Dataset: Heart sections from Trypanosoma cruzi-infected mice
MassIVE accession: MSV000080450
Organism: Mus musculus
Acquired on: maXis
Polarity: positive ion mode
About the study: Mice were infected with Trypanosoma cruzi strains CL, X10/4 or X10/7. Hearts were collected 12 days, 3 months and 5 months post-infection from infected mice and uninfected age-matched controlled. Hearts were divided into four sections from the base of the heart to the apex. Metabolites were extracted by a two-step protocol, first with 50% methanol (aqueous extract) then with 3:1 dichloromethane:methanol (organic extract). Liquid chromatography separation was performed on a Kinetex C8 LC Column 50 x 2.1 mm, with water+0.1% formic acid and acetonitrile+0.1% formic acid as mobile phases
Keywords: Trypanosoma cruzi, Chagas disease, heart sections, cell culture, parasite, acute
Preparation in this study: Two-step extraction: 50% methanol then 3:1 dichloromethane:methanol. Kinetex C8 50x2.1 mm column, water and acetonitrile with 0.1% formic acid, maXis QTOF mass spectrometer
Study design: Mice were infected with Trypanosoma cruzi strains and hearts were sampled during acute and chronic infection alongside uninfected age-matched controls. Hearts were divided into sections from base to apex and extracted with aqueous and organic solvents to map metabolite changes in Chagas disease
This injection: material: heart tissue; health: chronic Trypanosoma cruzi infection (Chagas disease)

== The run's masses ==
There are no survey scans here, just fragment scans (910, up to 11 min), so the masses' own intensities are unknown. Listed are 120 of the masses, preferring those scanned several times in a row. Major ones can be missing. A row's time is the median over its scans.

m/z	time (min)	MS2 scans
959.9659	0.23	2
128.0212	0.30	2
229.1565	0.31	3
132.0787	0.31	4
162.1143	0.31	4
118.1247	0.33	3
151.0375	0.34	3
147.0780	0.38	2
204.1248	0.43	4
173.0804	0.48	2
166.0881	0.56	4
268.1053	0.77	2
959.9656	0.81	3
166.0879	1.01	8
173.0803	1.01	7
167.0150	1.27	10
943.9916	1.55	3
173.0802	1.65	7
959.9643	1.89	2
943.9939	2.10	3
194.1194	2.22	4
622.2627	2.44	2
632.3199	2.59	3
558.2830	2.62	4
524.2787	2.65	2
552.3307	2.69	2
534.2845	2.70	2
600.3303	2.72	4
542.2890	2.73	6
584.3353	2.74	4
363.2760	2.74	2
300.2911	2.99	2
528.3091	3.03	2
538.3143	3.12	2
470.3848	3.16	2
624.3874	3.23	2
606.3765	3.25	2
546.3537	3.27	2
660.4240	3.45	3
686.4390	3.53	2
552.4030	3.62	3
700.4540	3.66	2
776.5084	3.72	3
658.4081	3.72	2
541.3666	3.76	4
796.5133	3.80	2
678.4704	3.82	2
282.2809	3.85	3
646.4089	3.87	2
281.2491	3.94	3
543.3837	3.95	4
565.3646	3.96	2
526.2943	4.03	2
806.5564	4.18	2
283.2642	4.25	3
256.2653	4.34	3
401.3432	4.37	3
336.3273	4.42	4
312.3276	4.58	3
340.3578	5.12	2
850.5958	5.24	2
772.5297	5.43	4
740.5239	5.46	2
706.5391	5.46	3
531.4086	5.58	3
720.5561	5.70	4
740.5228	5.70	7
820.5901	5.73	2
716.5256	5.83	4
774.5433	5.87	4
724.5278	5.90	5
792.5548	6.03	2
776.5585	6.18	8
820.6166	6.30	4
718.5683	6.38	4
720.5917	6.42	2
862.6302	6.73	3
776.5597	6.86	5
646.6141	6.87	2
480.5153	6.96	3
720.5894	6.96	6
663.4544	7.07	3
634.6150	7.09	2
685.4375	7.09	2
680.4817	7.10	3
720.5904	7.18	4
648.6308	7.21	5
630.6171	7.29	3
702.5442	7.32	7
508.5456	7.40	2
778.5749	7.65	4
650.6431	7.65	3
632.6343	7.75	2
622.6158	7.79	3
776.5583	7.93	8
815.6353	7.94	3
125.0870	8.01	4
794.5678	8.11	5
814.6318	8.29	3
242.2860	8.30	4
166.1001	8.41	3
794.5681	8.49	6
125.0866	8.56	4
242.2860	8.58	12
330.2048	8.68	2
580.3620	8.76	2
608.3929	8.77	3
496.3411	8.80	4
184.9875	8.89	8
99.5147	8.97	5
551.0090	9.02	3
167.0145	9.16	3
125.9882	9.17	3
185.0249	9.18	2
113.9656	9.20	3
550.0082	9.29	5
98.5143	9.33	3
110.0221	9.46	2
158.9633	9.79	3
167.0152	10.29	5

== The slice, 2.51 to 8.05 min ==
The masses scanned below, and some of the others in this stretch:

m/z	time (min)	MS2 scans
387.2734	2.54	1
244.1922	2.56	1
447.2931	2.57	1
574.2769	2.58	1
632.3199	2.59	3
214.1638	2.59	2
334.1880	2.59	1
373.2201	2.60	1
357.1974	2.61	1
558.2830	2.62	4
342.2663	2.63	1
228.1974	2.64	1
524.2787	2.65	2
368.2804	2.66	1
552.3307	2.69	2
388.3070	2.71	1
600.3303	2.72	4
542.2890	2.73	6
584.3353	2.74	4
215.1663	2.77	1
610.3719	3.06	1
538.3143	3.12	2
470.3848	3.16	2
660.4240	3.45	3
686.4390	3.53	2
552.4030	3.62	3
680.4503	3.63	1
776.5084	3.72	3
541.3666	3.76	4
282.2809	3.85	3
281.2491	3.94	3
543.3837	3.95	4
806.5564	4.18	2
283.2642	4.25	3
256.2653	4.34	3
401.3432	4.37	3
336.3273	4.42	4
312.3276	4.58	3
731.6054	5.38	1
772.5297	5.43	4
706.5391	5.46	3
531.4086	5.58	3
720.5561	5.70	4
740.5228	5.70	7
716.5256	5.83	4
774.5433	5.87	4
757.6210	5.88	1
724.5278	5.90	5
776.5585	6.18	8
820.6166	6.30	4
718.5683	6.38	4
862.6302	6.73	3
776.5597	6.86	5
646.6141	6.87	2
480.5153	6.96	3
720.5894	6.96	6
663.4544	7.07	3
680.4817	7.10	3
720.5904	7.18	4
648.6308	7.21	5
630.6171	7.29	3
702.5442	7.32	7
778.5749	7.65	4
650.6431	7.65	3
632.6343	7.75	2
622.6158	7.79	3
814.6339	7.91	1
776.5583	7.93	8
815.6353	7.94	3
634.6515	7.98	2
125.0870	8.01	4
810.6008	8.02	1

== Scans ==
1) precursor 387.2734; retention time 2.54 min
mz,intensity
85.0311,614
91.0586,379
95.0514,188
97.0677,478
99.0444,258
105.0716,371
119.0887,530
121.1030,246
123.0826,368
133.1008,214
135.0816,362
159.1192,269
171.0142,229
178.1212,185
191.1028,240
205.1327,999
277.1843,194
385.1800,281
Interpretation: Ion formula C20H36N4NaO2+; adduct and structure open. This scan alone may not settle the call. Some main peaks are unassigned, so the spectrum may be mixed.

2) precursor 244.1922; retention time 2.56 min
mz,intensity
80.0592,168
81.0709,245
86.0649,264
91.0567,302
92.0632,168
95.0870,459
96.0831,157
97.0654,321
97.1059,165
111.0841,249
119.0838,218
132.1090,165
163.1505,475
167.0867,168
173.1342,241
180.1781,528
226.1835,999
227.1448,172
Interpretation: Ion formula probably C13H26NO3+. Some main peaks are unassigned, so the spectrum may be mixed.

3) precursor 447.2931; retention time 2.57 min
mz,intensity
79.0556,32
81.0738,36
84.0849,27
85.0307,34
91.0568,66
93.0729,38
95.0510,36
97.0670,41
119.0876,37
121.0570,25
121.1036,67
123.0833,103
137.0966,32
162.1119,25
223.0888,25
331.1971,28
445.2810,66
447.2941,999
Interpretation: Fragments with one fitting formula: 137.0966 C9H13O+. Formula: undetermined. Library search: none.

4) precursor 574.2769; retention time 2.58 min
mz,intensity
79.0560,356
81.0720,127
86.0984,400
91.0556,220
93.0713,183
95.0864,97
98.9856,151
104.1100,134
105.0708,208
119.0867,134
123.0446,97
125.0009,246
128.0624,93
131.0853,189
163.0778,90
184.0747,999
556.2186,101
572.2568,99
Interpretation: Fragments with one fitting formula: 131.0853 C10H11+, 123.0446 C7H7O2+, 105.0708 C8H9+, 95.0864 C7H11+. Formula: undetermined. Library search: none.

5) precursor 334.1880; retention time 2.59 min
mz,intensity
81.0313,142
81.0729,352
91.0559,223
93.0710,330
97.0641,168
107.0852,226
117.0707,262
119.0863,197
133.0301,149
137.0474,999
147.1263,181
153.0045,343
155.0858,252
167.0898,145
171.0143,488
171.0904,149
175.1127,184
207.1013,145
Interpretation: Fragments with one fitting formula: 155.0858 C12H11+, 119.0863 C9H11+, 117.0707 C9H9+, 107.0852 C8H11+. Formula: undetermined. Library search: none.

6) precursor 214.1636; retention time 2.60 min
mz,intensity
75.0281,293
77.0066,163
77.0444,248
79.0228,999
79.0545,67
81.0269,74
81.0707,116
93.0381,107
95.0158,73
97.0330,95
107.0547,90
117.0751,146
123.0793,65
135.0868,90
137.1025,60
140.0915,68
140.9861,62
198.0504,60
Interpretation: Fragments with one fitting formula: 81.0707 C6H9+. Formula: undetermined. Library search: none.

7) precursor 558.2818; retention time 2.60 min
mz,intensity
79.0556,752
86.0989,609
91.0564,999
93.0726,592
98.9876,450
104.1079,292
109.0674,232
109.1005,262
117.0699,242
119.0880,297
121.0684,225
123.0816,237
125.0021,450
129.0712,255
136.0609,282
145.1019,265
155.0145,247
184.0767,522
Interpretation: Fragments with one fitting formula: 145.1019 C11H13+, 117.0699 C9H9+, 109.1005 C8H13+, 104.1079 C5H14NO+. Possible markers: 104.1079 (choline). Formula: undetermined. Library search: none.

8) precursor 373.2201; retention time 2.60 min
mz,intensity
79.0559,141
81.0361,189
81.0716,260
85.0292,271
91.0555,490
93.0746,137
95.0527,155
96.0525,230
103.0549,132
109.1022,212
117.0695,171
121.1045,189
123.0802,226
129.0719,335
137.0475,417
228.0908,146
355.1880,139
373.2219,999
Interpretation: Ion formula probably C19H33O7+. This scan alone may not settle the call. Some main peaks are unassigned, so the spectrum may be mixed.

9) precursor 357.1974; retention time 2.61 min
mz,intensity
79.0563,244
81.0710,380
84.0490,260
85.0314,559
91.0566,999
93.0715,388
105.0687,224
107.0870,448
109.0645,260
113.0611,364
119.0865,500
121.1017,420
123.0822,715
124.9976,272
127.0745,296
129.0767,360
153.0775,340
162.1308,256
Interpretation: Fragments with one fitting formula: 121.1017 C9H13+, 119.0865 C9H11+. Formula: undetermined. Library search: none.

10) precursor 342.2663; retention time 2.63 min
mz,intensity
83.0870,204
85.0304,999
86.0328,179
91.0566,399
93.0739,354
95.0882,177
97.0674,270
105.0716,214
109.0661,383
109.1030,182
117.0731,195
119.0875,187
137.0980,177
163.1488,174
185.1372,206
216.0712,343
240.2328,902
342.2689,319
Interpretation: Ion formula C19H36NO4+; adduct and structure open. This scan alone may not settle the call. Some main peaks are unassigned, so the spectrum may be mixed.

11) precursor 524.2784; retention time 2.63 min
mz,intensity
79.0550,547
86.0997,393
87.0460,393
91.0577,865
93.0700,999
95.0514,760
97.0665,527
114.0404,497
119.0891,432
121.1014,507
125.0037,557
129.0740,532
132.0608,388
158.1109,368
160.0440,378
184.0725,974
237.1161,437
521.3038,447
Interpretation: Fragments with one fitting formula: 121.1014 C9H13+, 93.0700 C7H9+, 79.0550 C6H7+. Formula: undetermined. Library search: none.

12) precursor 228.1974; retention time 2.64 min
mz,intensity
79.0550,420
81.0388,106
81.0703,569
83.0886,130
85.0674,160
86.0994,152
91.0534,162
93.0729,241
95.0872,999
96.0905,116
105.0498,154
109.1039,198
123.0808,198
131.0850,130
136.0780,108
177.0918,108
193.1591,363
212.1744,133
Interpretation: Ion formula probably C13H26NO2+. This scan alone may not settle the call. Some main peaks are unassigned, so the spectrum may be mixed.

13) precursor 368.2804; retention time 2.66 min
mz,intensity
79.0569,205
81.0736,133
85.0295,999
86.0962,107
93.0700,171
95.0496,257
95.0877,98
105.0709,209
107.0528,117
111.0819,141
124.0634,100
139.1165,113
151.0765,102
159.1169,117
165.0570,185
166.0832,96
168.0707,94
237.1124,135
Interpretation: Ion formula probably C21H38NO4+.

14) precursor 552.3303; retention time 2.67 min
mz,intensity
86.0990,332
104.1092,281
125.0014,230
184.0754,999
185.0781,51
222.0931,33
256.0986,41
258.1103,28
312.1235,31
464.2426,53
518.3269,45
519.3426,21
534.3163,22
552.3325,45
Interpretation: Ion formula probably C26H51NO9P+. This scan alone may not settle the call.
Peak formulas, by exact mass: 552.3325: C26H51NO9P+ precursor | 464.2426: C21H39NO8P+ (loss of C5H12O)

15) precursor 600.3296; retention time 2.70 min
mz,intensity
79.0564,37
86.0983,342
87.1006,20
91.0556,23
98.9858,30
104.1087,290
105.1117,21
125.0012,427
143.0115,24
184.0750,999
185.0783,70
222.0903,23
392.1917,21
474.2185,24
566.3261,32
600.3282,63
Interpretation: Ion formula probably C30H51NO9P+. This scan alone may not settle the call.

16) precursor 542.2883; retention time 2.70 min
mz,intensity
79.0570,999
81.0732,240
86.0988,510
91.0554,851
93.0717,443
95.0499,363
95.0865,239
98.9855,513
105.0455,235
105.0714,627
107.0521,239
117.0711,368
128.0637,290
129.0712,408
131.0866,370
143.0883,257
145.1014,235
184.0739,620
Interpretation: Ion formula probably C27H45NO8P+.

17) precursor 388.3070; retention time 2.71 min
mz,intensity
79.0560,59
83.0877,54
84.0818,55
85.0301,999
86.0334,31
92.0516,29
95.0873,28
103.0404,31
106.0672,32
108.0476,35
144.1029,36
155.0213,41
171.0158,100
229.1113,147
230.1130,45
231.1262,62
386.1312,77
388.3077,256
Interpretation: Ion formula probably C21H42NO5+. This scan alone may not settle the call. Some main peaks are unassigned, so the spectrum may be mixed.

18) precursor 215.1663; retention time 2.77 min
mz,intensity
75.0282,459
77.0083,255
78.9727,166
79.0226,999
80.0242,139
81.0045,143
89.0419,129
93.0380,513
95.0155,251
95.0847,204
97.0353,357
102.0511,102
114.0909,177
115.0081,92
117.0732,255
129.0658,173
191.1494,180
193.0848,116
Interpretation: Formula: undetermined. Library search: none.

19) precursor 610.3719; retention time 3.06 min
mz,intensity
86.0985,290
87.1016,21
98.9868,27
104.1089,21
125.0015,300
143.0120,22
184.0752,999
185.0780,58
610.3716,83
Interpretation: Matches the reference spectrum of PC 21:1;O2: C29H56NO10P, ion [M+H]+. Compound class: phosphatidylcholine.

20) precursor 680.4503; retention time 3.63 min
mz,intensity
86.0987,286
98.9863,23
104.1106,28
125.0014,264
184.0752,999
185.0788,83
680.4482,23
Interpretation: Ion formula probably C34H67NO10P+. Another ion of the same compound would help confirm this.

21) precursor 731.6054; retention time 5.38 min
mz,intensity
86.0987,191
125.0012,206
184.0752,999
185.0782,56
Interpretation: SM 36:1;O2, C41H83N2O6P, [M+H]+ (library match). Only the total of carbons and double bonds is known. Belongs to sphingomyelin.

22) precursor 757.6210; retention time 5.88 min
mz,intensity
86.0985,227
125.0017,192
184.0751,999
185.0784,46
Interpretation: SM 38:2;O2, C43H85N2O6P, [M+H]+; sphingomyelin by its class-specific fragments.

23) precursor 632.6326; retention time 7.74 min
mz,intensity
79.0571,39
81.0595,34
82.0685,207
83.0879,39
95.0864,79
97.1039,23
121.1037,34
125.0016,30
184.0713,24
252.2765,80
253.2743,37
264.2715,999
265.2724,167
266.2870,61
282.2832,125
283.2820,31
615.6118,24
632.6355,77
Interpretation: Ion formula probably C42H82NO2+. Another ion of the same compound would help confirm this. Some main peaks are unassigned, so the spectrum may be mixed.

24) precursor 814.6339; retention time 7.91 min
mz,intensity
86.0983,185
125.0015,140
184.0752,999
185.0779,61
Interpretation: Formula: undetermined. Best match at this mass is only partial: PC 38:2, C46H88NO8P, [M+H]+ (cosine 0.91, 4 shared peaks).

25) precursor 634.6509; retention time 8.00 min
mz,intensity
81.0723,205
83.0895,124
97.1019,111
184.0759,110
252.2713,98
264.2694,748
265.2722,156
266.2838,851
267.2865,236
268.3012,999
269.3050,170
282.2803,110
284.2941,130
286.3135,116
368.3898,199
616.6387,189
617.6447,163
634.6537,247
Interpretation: Ion formula C42H84NO2+; adduct and structure open.
Peak formulas, by exact mass: 634.6537: C42H84NO2+ precursor | 616.6387: C42H82NO+ (loss of H2O) | 368.3898: C24H50NO+ | 284.2941: C18H38NO+ | 282.2803: C18H36NO+ | 268.3012: C18H38N+ | 266.2838: C18H36N+ | 264.2694: C18H34N+ | 97.1019: C7H13+

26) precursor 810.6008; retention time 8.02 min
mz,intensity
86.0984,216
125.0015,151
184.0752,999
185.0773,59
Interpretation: Ion formula C44H86NNaO8P+; adduct and structure open. Class: Glycerophospholipids. Another ion of the same compound would help confirm this.

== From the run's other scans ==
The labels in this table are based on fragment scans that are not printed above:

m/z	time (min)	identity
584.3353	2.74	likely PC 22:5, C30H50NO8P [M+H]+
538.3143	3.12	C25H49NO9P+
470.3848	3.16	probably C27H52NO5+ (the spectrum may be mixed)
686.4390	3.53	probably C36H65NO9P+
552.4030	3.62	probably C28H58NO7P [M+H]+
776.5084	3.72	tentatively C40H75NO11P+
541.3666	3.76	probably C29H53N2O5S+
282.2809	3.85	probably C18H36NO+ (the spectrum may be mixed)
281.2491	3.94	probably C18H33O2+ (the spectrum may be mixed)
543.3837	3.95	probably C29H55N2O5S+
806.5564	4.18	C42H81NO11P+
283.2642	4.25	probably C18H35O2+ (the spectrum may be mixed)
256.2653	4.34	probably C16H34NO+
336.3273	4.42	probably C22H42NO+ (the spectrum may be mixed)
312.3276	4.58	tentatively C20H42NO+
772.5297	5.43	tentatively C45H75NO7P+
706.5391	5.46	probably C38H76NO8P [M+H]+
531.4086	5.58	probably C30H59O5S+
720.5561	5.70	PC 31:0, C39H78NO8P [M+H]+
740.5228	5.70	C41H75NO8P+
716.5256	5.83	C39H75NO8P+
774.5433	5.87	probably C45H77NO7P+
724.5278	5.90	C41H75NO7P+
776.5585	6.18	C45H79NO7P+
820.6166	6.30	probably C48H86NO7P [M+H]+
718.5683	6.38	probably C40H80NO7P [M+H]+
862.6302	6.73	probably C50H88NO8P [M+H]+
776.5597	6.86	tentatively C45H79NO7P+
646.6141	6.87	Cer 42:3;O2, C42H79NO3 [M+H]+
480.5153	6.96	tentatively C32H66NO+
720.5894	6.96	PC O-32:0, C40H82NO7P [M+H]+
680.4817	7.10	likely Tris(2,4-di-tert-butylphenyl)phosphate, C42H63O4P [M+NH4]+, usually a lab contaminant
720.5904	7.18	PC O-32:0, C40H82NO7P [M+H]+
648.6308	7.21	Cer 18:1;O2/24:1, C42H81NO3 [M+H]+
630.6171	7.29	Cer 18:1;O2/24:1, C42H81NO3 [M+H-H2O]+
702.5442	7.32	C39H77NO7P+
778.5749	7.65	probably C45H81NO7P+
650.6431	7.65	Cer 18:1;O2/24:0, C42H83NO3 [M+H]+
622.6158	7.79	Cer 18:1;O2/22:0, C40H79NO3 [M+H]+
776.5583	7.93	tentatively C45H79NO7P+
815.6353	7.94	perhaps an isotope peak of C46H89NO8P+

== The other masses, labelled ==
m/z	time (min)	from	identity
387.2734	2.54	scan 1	probably C20H36N4NaO2+ (the spectrum may be mixed)
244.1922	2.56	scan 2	tentatively C13H26NO3+ (the spectrum may be mixed)
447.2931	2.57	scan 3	not assigned
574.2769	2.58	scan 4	not assigned
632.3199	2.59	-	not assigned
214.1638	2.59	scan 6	not assigned
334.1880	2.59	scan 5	not assigned
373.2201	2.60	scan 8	tentatively C19H33O7+ (the spectrum may be mixed)
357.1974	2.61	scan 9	not assigned
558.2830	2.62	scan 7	not assigned
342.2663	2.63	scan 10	probably C19H36NO4+ (the spectrum may be mixed)
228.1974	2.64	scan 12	tentatively C13H26NO2+ (the spectrum may be mixed)
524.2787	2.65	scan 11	not assigned
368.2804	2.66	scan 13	tentatively C21H38NO4+
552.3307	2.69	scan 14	tentatively C26H51NO9P+
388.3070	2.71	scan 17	tentatively C21H42NO5+ (the spectrum may be mixed)
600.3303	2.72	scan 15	tentatively C30H51NO9P+
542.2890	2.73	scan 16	tentatively C27H45NO8P+
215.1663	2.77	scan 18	not assigned
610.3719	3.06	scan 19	putatively PC 21:1;O2, C29H56NO10P [M+H]+
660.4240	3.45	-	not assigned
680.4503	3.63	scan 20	tentatively C34H67NO10P+
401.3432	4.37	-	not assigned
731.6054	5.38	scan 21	putatively SM 36:1;O2, C41H83N2O6P [M+H]+
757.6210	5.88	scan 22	SM 38:2;O2, C43H85N2O6P [M+H]+
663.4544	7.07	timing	probably [M+H]+ of the molecule that gives 680.4817 (likely Tris(2,4-di-tert-butylphenyl)phosphate), usually a lab contaminant
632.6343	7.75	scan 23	tentatively C42H82NO2+ (the spectrum may be mixed)
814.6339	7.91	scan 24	not assigned
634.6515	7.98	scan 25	C42H84NO2+
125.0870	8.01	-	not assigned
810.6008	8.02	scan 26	probably C44H86NNaO8P+

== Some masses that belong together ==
- At 7.10 min, 2 masses probably come from one molecule, likely Tris(2,4-di-tert-butylphenyl)phosphate (C42H63O4P), usually a lab contaminant: 680.4817 [M+NH4]+ and 663.4544 [M+H]+.